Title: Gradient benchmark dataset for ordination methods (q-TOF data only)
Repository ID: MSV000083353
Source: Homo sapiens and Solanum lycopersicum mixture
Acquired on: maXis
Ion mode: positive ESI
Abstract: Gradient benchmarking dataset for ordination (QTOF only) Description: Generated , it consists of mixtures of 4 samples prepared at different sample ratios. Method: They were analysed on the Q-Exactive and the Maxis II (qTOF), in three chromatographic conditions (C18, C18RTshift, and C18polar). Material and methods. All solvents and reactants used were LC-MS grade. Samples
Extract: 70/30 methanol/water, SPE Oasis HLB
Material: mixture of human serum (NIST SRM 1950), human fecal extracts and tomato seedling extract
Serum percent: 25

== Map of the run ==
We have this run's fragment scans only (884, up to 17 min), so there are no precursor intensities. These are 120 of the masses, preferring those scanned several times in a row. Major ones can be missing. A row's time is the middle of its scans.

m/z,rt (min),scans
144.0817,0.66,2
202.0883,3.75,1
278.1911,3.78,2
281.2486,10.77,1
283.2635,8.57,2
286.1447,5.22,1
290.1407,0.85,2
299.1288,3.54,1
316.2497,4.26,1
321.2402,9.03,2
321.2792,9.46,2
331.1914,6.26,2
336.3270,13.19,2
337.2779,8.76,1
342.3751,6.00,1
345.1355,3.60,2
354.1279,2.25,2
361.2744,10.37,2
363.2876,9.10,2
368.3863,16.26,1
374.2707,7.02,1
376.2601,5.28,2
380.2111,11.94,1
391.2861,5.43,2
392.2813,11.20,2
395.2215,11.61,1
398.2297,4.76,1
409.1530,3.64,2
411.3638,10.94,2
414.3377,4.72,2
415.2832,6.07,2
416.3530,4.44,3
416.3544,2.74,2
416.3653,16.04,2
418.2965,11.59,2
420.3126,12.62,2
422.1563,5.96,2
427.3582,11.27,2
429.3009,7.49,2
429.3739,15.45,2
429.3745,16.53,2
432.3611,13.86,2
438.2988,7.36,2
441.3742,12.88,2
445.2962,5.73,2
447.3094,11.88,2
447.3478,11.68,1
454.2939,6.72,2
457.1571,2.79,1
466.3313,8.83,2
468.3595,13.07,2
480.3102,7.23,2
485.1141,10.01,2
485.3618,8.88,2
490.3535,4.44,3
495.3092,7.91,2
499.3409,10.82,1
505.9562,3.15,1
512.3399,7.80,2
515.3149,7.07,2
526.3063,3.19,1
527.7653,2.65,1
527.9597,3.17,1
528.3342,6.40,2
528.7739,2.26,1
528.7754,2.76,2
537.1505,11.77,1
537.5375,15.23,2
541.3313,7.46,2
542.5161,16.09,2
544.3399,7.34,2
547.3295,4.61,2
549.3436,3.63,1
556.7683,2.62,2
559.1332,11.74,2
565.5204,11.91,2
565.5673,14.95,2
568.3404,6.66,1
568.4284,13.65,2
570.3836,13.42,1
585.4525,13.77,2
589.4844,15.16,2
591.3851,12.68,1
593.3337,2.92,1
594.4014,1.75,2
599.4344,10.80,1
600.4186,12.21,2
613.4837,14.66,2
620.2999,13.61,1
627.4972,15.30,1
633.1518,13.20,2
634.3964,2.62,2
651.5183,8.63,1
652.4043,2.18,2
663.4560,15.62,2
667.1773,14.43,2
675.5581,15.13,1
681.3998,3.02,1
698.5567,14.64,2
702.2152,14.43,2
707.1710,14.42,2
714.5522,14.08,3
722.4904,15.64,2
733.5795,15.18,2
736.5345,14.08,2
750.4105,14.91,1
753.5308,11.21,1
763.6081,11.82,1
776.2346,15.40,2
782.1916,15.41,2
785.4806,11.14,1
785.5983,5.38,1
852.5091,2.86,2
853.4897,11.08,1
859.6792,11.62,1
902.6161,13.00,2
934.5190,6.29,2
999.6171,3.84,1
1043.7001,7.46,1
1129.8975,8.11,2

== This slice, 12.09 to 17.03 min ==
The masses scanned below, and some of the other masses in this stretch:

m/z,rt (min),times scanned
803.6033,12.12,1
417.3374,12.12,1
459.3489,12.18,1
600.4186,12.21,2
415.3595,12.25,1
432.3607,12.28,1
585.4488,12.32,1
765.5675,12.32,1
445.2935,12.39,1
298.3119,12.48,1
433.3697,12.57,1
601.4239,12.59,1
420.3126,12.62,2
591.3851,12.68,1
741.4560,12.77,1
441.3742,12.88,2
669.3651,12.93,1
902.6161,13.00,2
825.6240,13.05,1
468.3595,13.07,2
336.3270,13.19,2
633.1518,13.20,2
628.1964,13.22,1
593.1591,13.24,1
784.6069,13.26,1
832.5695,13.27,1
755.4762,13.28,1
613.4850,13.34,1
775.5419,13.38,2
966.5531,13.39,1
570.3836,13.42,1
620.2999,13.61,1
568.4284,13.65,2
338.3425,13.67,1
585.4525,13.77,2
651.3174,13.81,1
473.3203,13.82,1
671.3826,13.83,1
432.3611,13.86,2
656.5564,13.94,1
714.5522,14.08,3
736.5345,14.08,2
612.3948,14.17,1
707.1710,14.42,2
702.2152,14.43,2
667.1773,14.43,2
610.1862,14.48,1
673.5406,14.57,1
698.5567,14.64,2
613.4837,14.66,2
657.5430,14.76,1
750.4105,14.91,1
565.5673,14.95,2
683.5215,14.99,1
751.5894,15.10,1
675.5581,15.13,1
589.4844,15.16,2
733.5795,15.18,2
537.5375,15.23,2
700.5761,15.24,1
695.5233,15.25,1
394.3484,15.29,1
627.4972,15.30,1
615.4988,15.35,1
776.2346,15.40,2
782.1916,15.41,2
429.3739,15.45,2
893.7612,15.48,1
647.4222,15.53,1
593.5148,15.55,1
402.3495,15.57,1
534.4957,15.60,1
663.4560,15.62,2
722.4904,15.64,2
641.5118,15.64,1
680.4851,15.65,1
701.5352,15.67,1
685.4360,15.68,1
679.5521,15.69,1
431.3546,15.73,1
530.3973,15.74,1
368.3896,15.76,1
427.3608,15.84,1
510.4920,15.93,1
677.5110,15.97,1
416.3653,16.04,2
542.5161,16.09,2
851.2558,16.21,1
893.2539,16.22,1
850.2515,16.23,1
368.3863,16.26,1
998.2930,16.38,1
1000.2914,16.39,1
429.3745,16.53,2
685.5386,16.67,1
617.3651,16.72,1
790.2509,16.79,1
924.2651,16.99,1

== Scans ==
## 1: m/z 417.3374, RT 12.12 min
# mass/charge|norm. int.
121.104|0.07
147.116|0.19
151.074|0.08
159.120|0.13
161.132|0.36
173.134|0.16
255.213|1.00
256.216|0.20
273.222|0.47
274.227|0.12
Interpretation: Tentatively Tigogenin, CC1CCC2(OC1)OC1CC3C4CCC5CC(O)CCC5(C)C4CCC3(C)C1C2C or a related isomer (C27H44O3, [M+H]+). A better scan would help confirm this. Confidence 0.64.
Peaks: 273.222: C19H29O+ (loss of C8H16O2); 255.213: C19H27+ (loss of C8H18O3); 161.132: C12H17+
Ranked candidates for C27H44O3 [M+H]+: Tigogenin, CC1CCC2(OC1)OC1CC3C4CCC5CC(O)CCC5(C)C4CCC3(C)C1C2C, p=0.31; CC1CCC2(OC1)OC1CC3C4CCC5CCC(O)CC5(C)C4CCC3(C)C1C2C, p=0.17; CC1CCC2(OC1)OC1CC3C4CCC5CCCCC5(C)C4CC(O)C3(C)C1C2C, p=0.06; CC1=C(CCC(C)CO)OC2CC3C4CCC5CC(O)CCC5(C)C4CCC3(C)C12, p=0.04; none of these, p=0.42

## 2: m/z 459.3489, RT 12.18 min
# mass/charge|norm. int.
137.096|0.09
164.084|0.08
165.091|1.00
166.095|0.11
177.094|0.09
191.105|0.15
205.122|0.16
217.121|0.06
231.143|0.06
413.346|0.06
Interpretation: C29H47O4+; most likely C29H46O4 as [M+H]+. No structure assigned. Confidence 0.81. Likely class: Prenol lipids. A better scan would help confirm this.
Peaks: 205.122: C13H17O2+; 165.091: C10H13O2+; 137.096: C9H13O+

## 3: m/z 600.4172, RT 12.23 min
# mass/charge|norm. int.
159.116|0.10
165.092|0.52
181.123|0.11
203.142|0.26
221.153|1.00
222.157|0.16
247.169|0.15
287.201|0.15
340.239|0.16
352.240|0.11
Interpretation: Low-mass fragments fit 159.116 C12H15+.

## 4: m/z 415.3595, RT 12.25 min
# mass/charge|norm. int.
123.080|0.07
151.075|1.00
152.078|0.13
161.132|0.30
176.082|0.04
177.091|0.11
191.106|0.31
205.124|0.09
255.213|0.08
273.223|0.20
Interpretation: Best ion formula, uncertain: C28H47O2+. Confidence 0.87. Likely class: Prenol lipids.
Peaks: 273.223: C19H29O+ (loss of C9H18O); 205.124: C13H17O2+; 191.106: C12H15O2+; 177.091: C11H13O2+; 161.132: C12H17+; 151.075: C9H11O2+; 123.080: C8H11O+
Ranked candidates for C28H46O2 [M+H]+: CC(C)=CCCC(C)CCCC(C)CCCC1(C)CCc2cc(O)c(C)c(C)c2O1, p=0.23; CC(C)=CCCC(C)CCCC(C)CCCC1(C)CCc2c(C)c(O)cc(C)c2O1, p=0.13; none of these, p=0.64

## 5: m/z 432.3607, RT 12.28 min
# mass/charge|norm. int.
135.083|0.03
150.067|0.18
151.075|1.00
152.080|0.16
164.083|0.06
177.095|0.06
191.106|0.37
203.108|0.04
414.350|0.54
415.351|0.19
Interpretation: Neutral losses: H2O to 414.350. Formula candidates: C26H46N3O2+ 0.26.

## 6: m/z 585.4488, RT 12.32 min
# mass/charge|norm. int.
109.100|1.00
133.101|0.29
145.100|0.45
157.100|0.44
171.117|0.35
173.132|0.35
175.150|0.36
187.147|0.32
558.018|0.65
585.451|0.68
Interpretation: Composition C37H61O5+; not identified further. A better scan would help confirm this.

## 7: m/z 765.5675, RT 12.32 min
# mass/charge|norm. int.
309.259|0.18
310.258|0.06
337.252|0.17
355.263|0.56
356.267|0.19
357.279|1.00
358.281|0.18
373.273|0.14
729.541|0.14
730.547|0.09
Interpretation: Best ion formula, uncertain: C48H77O7+. Confidence 0.51.
Peaks: 373.273: C24H37O3+; 357.279: C24H37O2+; 355.263: C24H35O2+; 337.252: C24H33O+; 309.259: C23H33+
Ranked candidates for C48H76O7 [M+H]+: CC(CCC(=O)OC1CCC2(C)C(CCC3C2CC(O)C2(C)C(C(C)CCC(=O)O)CCC32)C1)C1CCC2C3CCC4CC(O)CCC4(C)C3CC(=O)C12C, p=0.15; none of these, p=0.85

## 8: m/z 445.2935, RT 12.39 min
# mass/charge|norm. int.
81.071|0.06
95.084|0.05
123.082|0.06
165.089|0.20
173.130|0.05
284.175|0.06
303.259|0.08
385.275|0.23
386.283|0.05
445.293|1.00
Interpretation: Best ion formula, uncertain: C25H42NaO5+. A better scan would help confirm this.

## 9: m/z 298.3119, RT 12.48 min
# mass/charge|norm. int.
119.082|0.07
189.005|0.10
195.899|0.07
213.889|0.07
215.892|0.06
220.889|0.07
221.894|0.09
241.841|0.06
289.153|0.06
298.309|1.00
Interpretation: Best ion formula, uncertain: C19H40NO+. A better scan would help confirm this.

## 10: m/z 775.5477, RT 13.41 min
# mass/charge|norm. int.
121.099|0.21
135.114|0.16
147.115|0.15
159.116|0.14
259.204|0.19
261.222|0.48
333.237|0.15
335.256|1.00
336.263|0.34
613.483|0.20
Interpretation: Unknown.

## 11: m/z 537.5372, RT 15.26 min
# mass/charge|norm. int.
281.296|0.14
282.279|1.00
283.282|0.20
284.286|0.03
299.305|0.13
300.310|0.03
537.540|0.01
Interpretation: Tentatively N-[2-(hexadecanoylamino)ethyl]hexadecanamide, CCCCCCCCCCCCCCCC(=O)NCCNC(=O)CCCCCCCCCCCCCCC or a related isomer (C34H68N2O2, [M+H]+). Confidence 0.51. Likely class: Fatty Acyls.
Peaks: 537.540: C34H69N2O2+ precursor; 299.305: C18H39N2O+; 282.279: C18H36NO+; 281.296: C18H37N2+
Ranked candidates for C34H68N2O2 [M+H]+: N-[2-(hexadecanoylamino)ethyl]hexadecanamide, CCCCCCCCCCCCCCCC(=O)NCCNC(=O)CCCCCCCCCCCCCCC, p=0.50; none of these, p=0.50

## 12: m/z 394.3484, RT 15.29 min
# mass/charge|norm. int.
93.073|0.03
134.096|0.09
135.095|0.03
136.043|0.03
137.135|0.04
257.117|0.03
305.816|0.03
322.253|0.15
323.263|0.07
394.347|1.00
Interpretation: [M+H]+ of C28H43N; probably DODPA, CC(C)(C)CC(C)(C)c1ccc(Nc2ccc(C(C)(C)CC(C)(C)C)cc2)cc1 or a near isomer. A better scan would help confirm this. Confidence 0.76.
Peaks: 394.347: C28H44N+ precursor; 323.263: C23H33N+•; 322.253: C23H32N+ (loss of C5H12); 134.096: C9H12N+
Ranked candidates for C28H43N [M+H]+: DODPA, CC(C)(C)CC(C)(C)c1ccc(Nc2ccc(C(C)(C)CC(C)(C)C)cc2)cc1, p=0.43; CCCCCC(C)(C)c1ccc(Nc2ccc(C(C)(C)CCCCC)cc2)cc1, p=0.12; CCC(C)(C)C(C)(C)c1ccc(Nc2ccc(C(C)(C)C(C)(C)CC)cc2)cc1, p=0.04; CCCC(C)C(C)(C)c1ccc(Nc2ccc(C(C)(C)C(C)CCC)cc2)cc1, p=0.03; none of these, p=0.38

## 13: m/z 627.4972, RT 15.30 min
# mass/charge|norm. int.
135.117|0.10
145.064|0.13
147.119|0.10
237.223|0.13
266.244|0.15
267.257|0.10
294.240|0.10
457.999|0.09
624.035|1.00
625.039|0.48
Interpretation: Best ion formula, uncertain: C40H67O5+. A better scan would help confirm this. Some main peaks are unassigned, so the spectrum may be mixed.

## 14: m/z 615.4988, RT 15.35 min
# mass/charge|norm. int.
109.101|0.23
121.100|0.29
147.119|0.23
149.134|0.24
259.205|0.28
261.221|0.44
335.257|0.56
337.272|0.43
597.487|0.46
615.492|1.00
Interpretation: Neutral losses: H2O to 597.487. Low-mass fragments fit 109.101 C8H13+.

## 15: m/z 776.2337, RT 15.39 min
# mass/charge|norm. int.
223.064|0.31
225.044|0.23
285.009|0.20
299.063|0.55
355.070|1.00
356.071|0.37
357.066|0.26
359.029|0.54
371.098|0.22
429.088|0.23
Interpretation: Reads as siloxane background ion. Confidence 0.95.

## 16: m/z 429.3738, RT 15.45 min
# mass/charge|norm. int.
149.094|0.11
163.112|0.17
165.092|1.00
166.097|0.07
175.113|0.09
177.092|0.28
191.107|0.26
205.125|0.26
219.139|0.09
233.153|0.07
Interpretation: C29H49O2+; most likely C29H48O2 as [M+H]+. No structure assigned. Confidence 0.71. Likely class: Prenol lipids.
Peaks: 233.153: C15H21O2+ (loss of C14H28); 219.139: C14H19O2+; 191.107: C12H15O2+; 177.092: C11H13O2+; 165.092: C10H13O2+; 163.112: C11H15O+

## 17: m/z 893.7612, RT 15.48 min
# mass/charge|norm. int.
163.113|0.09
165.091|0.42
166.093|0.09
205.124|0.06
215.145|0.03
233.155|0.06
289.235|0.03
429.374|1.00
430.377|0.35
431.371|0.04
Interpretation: Composition C58H101O6+; not identified further. A better scan would help confirm this. Confidence 0.93.
Peaks: 429.374: C29H49O2+; 233.155: C15H21O2+; 165.091: C10H13O2+

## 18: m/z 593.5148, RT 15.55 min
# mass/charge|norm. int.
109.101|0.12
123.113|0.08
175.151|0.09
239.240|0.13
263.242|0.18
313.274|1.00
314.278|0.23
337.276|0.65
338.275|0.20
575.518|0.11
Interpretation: Best ion formula, uncertain: C37H69O5+.
Peaks: 337.276: C21H37O3+; 313.274: C19H37O3+; 109.101: C8H13+

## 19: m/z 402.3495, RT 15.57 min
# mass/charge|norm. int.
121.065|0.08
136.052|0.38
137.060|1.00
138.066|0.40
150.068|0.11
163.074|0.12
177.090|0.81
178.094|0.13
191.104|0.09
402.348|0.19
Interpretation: Low-mass fragments fit 121.065 C8H9O+.

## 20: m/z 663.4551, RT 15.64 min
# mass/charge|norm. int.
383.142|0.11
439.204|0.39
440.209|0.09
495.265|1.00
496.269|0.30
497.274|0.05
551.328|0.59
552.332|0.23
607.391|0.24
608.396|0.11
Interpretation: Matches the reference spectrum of Tris(2,4-di-tert-butylphenyl)phosphate. Formula C42H63O4P, ion [M+H]+, structure CC(C)(C)c1ccc(OP(=O)(Oc2ccc(C(C)(C)C)cc2C(C)(C)C)Oc2ccc(C(C)(C)C)cc2C(C)(C)C)c(C(C)(C)C)c1.
Peaks: 607.391: C38H56O4P+ (loss of C4H8); 551.328: C34H48O4P+ (loss of C8H16); 495.265: C30H40O4P+ (loss of C12H24); 439.204: C26H32O4P+; 383.142: C22H24O4P+

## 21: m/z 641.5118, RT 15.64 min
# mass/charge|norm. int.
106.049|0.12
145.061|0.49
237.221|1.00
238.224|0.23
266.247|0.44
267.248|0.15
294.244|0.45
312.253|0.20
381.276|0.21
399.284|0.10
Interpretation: C36H69N2O7+; most likely C36H68N2O7 as [M+H]+. No structure assigned. Confidence 0.98. Likely class: Carboxylic acids and derivatives.
Peaks: 381.276: C21H37N2O4+; 312.253: C18H34NO3+; 294.244: C18H32NO2+; 266.247: C17H32NO+; 237.221: C16H29O+; 145.061: C5H9N2O3+; 106.049: C3H8NO3+
Ranked candidates for C36H68N2O7 [M+H]+: Topostin D (D640), CCCCCCCCCCCCCC(CC(=O)NCC(=O)NC(CO)C(=O)O)OC(=O)CCCCCCCCCCCC(C)C, p=0.21; CC(C)CCCCCCCCCCCC(=O)OC(CCCCCCCCCCC(C)C)CC(=O)NCC(=O)NC(CO)C(=O)O, p=0.20; NAGlySer 15:0/16:0, CCCCCCCCCCCCCCC(=O)OC(CCCCCCCC)CCCCCCC(=O)NCC(=O)NC(CO)C(=O)O, p=0.13; none of these, p=0.46

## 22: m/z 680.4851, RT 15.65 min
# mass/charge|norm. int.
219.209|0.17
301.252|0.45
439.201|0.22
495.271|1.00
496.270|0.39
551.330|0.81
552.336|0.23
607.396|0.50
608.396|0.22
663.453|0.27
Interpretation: Comes out with scan 20, and together they fit one molecule, C42H63O4P, as [M+H]+ there and [M+NH4]+ here. So this ion is probably C42H67NO4P+.

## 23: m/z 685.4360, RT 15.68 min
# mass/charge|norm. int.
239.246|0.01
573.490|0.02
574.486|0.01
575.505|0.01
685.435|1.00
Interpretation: Appears at about the same time as scan 20, and together they fit one molecule, C42H63O4P, as [M+H]+ there and [M+Na]+ here. So this ion is probably C42H63NaO4P+.

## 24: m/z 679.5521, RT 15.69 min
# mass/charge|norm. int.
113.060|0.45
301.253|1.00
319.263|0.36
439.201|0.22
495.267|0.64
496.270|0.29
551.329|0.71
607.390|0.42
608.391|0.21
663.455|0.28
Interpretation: Not annotated.

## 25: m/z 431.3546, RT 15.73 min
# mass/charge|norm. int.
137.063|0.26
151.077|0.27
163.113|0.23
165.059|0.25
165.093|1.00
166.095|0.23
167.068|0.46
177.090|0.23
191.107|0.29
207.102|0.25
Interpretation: Best ion formula, uncertain: C28H47O3+. A better scan would help confirm this. Some main peaks are unassigned, so the spectrum may be mixed.

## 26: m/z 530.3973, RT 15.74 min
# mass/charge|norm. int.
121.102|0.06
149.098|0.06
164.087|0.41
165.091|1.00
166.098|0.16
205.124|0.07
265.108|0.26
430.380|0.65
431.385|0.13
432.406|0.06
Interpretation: Low-mass fragments fit 121.102 C9H13+.

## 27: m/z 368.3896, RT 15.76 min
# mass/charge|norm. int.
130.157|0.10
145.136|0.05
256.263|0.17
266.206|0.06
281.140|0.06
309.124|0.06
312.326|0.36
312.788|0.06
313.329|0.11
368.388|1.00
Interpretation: Composition C24H50NO+; not identified further.

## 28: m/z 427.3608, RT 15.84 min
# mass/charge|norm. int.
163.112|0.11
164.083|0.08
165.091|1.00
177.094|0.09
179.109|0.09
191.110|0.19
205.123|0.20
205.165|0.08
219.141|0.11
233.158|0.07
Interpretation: Best ion formula, uncertain: C29H47O2+. A better scan would help confirm this. Confidence 0.90.
Peaks: 205.123: C13H17O2+; 165.091: C10H13O2+; 163.112: C11H15O+

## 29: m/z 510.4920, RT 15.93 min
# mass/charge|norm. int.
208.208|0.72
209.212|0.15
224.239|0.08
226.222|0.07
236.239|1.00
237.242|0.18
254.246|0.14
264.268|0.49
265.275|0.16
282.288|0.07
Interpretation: Tentatively the lipid Cer 32:1;O2 (C32H63NO3, [M+H]+). A better scan would help confirm this. Confidence 0.64.
Peaks: 264.268: C18H34N+; 236.239: C16H30N+

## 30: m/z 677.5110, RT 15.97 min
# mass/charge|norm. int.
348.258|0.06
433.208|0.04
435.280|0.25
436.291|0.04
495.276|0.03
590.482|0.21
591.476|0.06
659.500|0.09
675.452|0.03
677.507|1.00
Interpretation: Best ion formula, uncertain: C37H70N2NaO7+.

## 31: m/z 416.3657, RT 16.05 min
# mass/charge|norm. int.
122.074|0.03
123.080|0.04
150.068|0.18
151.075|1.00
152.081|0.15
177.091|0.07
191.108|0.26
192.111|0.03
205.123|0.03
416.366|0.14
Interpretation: Formula candidates: C24H51NO2P+ 0.16.

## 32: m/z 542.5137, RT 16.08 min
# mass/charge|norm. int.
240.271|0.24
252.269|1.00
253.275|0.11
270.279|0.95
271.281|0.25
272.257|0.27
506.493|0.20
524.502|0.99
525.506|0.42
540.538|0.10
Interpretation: C33H68NO4+; most likely C33H67NO4 as [M+H]+. No structure assigned. A better scan would help confirm this. Confidence 0.84.
Peaks: 524.502: C33H66NO3+ (loss of H2O); 506.493: C33H64NO2+ (loss of 2 H2O); 270.279: C17H36NO+; 252.269: C17H34N+

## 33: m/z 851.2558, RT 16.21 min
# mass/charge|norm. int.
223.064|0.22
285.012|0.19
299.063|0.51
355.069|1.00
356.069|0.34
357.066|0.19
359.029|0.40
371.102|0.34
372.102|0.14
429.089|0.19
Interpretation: Reads as siloxane background ion. Confidence 0.95.

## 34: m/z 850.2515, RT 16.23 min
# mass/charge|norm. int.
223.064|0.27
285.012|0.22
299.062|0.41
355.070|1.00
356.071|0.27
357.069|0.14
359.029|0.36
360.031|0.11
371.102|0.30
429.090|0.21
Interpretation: Reads as siloxane background ion. Confidence 0.95.

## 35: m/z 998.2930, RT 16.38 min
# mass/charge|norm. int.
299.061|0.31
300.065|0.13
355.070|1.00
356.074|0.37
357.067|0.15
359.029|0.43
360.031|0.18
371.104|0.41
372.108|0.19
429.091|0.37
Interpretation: Reads as siloxane background ion. Confidence 0.95.

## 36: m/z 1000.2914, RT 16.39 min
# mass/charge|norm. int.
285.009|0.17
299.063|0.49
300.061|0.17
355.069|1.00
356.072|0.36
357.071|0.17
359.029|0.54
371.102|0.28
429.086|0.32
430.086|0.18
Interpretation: Reads as siloxane background ion. Confidence 0.95.

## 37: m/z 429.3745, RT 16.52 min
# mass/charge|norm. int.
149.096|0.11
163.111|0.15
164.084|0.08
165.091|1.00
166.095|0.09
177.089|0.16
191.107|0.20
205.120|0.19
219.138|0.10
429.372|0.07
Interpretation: C29H49O2+; most likely C29H48O2 as [M+H]+. No structure assigned. Confidence 0.73. Likely class: Prenol lipids.
Peaks: 429.372: C29H49O2+ precursor; 219.138: C14H19O2+; 191.107: C12H15O2+; 165.091: C10H13O2+; 163.111: C11H15O+; 149.096: C10H13O+

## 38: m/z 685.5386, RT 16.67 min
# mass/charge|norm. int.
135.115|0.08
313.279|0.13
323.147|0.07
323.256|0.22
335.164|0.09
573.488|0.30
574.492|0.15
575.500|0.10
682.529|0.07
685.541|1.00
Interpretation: Best ion formula, uncertain: C41H74NaO6+.

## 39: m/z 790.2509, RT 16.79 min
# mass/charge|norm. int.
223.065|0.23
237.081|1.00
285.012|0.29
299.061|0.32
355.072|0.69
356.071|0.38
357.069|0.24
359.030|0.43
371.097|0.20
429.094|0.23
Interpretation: Reads as siloxane background ion. Confidence 0.95.

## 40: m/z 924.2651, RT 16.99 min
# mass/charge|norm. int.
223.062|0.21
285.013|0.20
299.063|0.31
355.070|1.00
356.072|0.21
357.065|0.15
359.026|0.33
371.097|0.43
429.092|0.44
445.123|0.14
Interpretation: Reads as siloxane background ion. Confidence 0.95.

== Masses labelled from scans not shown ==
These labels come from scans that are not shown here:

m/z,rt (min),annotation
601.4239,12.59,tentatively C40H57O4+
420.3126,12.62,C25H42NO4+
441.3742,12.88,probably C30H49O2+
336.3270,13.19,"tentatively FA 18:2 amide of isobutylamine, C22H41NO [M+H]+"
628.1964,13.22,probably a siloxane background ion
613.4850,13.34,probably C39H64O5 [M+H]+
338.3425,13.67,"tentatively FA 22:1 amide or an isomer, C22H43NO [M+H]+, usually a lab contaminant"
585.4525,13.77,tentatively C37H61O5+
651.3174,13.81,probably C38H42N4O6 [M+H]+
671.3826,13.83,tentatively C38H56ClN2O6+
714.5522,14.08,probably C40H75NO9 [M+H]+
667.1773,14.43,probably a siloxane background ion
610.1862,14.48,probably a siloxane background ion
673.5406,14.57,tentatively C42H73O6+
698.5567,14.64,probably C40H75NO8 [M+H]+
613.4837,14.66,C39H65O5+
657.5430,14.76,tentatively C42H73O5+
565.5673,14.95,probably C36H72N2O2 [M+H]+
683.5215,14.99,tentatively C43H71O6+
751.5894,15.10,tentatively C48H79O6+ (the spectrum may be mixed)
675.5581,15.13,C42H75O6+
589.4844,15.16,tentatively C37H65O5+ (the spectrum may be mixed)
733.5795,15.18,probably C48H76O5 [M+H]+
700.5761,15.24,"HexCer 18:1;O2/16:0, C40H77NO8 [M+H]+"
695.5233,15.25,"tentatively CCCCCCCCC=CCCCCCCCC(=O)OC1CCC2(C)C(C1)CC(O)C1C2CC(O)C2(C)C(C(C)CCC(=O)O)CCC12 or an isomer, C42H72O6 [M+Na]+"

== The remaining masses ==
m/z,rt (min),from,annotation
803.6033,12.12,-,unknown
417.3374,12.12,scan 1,"tentatively Tigogenin or an isomer, C27H44O3 [M+H]+"
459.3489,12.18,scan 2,probably C29H46O4 [M+H]+
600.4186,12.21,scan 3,unknown
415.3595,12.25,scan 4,tentatively C28H47O2+
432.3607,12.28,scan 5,unknown
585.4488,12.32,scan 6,probably C37H61O5+
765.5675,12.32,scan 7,tentatively C48H77O7+
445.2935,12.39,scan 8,tentatively C25H42NaO5+
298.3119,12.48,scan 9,tentatively C19H40NO+
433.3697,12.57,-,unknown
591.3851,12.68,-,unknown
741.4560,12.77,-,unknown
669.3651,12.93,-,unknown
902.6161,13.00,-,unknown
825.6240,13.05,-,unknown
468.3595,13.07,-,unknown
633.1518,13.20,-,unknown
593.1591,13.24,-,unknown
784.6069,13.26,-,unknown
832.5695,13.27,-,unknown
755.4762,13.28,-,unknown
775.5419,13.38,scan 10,unknown
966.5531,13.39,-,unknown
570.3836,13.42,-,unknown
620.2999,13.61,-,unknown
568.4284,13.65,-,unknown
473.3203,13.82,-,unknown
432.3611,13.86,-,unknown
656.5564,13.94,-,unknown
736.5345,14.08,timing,probably [M+Na]+ of the molecule that gives 714.5522 (C40H75NO9)
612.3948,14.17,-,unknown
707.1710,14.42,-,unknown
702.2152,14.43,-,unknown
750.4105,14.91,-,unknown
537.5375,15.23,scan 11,"tentatively N-[2-(hexadecanoylamino)ethyl]hexadecanamide or an isomer, C34H68N2O2 [M+H]+, usually a lab contaminant"
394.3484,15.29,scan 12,"likely DODPA or an isomer, C28H43N [M+H]+, usually a lab contaminant"
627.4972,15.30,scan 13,tentatively C40H67O5+ (the spectrum may be mixed)
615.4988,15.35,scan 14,unknown
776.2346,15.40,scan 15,probably a siloxane background ion
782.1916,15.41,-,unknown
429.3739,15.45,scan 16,probably C29H48O2 [M+H]+
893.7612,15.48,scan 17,probably C58H101O6+
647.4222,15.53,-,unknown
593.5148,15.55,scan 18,tentatively C37H69O5+
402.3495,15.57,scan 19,unknown
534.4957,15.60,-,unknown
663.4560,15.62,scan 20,"putatively Tris(2,4-di-tert-butylphenyl)phosphate, C42H63O4P [M+H]+, usually a lab contaminant"
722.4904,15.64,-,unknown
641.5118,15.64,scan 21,probably C36H68N2O7 [M+H]+
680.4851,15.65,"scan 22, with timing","probably [M+NH4]+ of the molecule that gives 663.4560 (putatively Tris(2,4-di-tert-butylphenyl)phosphate), usually a lab contaminant"
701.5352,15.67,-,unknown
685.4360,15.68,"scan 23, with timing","probably [M+Na]+ of the molecule that gives 663.4560 (putatively Tris(2,4-di-tert-butylphenyl)phosphate), usually a lab contaminant"
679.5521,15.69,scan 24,unknown
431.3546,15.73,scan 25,tentatively C28H47O3+ (the spectrum may be mixed)
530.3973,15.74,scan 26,unknown
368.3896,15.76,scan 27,probably C24H50NO+
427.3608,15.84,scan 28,tentatively C29H47O2+
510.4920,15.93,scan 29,"tentatively Cer 32:1;O2, C32H63NO3 [M+H]+"
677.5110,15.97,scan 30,tentatively C37H70N2NaO7+
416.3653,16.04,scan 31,unknown
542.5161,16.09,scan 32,probably C33H67NO4 [M+H]+
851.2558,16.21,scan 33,probably a siloxane background ion
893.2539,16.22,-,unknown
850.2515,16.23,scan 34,probably a siloxane background ion
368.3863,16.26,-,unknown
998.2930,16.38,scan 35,probably a siloxane background ion
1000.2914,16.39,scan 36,probably a siloxane background ion
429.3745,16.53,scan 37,probably C29H48O2 [M+H]+
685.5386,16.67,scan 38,tentatively C41H74NaO6+
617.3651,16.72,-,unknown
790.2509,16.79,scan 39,probably a siloxane background ion
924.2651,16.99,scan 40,probably a siloxane background ion

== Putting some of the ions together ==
- At 14.08 min, 2 masses probably come from one molecule, C40H75NO9: 714.5522 [M+H]+ and 736.5345 [M+Na]+.
- At 15.62 min, 3 masses probably come from one molecule, putatively Tris(2,4-di-tert-butylphenyl)phosphate (C42H63O4P), usually a lab contaminant: 663.4560 [M+H]+, 685.4360 [M+Na]+ and 680.4851 [M+NH4]+.